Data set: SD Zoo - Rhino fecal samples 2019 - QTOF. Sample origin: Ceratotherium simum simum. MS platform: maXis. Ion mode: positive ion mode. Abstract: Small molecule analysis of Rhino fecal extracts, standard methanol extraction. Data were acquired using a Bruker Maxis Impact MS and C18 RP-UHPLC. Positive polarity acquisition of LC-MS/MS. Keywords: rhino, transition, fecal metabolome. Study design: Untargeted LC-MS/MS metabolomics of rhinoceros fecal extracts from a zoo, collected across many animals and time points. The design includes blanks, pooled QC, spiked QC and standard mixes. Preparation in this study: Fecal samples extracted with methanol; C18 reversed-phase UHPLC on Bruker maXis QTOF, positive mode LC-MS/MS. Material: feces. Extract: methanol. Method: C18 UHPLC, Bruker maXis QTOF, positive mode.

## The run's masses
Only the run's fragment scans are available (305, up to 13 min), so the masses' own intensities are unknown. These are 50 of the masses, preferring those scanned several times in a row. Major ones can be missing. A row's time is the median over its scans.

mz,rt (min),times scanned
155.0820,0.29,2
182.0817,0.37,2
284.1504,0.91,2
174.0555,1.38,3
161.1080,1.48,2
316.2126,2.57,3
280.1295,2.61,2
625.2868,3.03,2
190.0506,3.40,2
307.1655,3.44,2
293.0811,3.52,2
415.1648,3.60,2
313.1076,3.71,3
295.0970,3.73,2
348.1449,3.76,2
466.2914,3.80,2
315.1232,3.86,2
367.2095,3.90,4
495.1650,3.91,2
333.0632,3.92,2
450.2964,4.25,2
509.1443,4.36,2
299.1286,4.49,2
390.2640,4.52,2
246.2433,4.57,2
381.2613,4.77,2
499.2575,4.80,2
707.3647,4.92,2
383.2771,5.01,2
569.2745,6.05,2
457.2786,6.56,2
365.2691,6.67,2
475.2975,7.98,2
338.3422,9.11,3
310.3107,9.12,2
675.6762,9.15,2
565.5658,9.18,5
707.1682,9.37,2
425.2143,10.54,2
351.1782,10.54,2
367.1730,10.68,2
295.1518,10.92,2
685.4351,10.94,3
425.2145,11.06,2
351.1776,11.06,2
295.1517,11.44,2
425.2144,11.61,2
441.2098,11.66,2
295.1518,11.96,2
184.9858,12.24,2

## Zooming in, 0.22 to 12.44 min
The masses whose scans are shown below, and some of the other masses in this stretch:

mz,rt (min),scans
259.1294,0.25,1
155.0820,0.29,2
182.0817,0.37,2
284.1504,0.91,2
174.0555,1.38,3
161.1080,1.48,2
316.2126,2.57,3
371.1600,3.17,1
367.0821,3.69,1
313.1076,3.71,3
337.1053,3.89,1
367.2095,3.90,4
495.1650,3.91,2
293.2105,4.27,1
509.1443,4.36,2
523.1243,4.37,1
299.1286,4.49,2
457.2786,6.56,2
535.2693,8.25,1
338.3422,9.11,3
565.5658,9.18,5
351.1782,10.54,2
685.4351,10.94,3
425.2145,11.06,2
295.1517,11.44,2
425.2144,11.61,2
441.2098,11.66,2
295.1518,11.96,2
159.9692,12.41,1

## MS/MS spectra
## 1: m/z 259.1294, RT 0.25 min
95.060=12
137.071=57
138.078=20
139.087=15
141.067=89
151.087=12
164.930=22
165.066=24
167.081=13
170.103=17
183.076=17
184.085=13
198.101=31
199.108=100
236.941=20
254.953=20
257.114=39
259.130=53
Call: Mass differences fit C2H4O2 to 199.108. Formula candidates: C11H19N2O5+ 0.86. The first would be C11H18N2O5 as [M+H]+. Under C11H19N2O5+: assigned ions: 199.108 C9H15N2O3+, 183.076 C8H11N2O3+, 167.081 C8H11N2O2+, 165.066 C8H9N2O2+, 151.087 C8H11N2O+, 141.067 C6H9N2O2+, 139.087 C7H11N2O+, 137.071 C7H9N2O+, 95.060 C5H7N2+.

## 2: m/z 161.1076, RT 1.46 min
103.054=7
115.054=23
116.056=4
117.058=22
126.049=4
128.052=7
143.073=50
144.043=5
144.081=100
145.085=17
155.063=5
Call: Likely Tryptamine, NCCc1c[nH]c2ccccc12 (C10H12N2, [M+H]+). Estimated probability 0.81. Class: Indoles and derivatives.
Candidates for C10H12N2 [M+H]+, with the chance of each:
Tryptamine, NCCc1c[nH]c2ccccc12 (0.81)
other (0.19)
Annotated peaks:
103.054: C8H7+ loss of C2H6N2
115.054: C9H7+ loss of CH6N2
117.058: C8H7N+•
143.073: C10H9N+•
144.081: C10H10N+ loss of NH3

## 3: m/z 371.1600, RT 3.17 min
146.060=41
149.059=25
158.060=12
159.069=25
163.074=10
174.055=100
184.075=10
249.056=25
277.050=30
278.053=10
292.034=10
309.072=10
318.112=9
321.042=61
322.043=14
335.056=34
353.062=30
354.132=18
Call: Tentative composition C20H23N2O5+. Estimated probability 0.57.
Annotated peaks:
146.060: C9H8NO+
149.059: C9H9O2+
158.060: C10H8NO+
159.069: C10H9NO+•
174.055: C10H8NO2+
184.075: C12H10NO+
318.112: C20H16NO3+ loss of 2 H2O + NH3
354.132: C20H20NO5+ loss of NH3

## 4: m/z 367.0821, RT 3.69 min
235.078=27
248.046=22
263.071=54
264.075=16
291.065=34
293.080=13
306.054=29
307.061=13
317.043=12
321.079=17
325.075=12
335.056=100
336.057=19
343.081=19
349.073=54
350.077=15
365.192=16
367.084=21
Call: Ion C20H15O7+, likely [M+H]+ of C20H14O7; structure open. Estimated probability 0.85.
Annotated peaks:
235.078: C16H11O2+
263.071: C17H11O3+
291.065: C18H11O4+ loss of C2H4O3
293.080: C18H13O4+ loss of C2H2O3
306.054: C18H10O5+•
307.061: C18H11O5+ loss of C2H4O2
321.079: C19H13O5+ loss of CH2O2
335.056: C19H11O6+ loss of CH4O
349.073: C20H13O6+ loss of H2O
367.084: C20H15O7+ (precursor)

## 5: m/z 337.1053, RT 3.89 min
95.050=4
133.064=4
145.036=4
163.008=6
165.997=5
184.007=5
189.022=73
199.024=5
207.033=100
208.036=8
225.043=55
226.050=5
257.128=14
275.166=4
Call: Ion formula C18H18NaO5+; adduct and structure open. This ion alone may not settle the call. Some main peaks are unassigned, so the spectrum may be mixed.

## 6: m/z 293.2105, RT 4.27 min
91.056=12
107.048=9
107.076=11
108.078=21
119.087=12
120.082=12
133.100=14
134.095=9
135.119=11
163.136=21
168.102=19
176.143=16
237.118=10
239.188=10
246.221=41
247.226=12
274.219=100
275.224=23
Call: Unknown.

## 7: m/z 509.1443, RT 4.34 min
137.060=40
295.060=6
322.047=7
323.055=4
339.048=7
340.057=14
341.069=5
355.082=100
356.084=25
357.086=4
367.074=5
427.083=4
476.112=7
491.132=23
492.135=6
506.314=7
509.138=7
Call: Ion C27H25O10+, likely [M+H]+ of C27H24O10; structure open. Estimated probability 0.83.
Candidates for C27H24O10 [M+H]+, with the chance of each:
COc1cc(C2c3c(cc(OC)c(O)c3OC)-c3oc4cc(O)cc(O)c4c(=O)c3C2CO)ccc1O (0.14)
other (0.86)
Annotated peaks:
137.060: C8H9O2+
295.060: C17H11O5+
323.055: C18H11O6+
340.057: C18H12O7+•
341.069: C18H13O7+
355.082: C19H15O7+
427.083: C25H15O7+
491.132: C27H23O9+ loss of H2O

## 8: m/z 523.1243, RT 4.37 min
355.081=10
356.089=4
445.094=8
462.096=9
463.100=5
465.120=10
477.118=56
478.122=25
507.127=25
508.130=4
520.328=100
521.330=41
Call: Tentative composition C27H23O11+. Some main peaks are unassigned, so the spectrum may be mixed.

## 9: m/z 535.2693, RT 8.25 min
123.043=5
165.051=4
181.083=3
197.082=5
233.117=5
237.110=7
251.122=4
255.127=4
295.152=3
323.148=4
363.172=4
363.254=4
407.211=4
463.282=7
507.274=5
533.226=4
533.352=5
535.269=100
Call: Reads as siloxane background ion. A better scan would help confirm this. Estimated probability 0.88.

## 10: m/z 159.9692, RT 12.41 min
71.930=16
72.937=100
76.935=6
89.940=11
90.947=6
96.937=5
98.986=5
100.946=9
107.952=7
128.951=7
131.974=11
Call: Reads as inorganic or metal-containing ion. Estimated probability 0.80.

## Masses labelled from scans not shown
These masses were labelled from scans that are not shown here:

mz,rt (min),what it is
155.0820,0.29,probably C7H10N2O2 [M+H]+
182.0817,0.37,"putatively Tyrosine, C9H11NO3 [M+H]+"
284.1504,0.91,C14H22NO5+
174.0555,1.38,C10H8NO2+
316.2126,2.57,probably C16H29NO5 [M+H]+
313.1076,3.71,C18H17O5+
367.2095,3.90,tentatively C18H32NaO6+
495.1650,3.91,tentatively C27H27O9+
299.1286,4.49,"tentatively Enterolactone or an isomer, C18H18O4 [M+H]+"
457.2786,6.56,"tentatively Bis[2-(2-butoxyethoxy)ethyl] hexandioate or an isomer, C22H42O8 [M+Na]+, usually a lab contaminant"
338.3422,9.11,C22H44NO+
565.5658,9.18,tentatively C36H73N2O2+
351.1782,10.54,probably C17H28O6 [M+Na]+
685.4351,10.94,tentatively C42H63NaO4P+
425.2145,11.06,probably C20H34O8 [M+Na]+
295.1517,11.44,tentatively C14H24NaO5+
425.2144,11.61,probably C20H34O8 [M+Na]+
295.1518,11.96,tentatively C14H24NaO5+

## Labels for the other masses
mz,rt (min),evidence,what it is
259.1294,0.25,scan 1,unlabelled
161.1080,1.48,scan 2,"likely Tryptamine, C10H12N2 [M+H]+"
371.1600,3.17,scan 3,tentatively C20H23N2O5+
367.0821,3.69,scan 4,probably C20H14O7 [M+H]+
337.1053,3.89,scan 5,probably C18H18NaO5+ (the spectrum may be mixed)
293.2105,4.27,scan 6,unlabelled
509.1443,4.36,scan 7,probably C27H24O10 [M+H]+
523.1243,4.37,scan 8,tentatively C27H23O11+ (the spectrum may be mixed)
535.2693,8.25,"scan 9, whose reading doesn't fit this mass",unlabelled
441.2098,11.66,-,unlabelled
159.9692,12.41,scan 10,probably an inorganic or metal-containing ion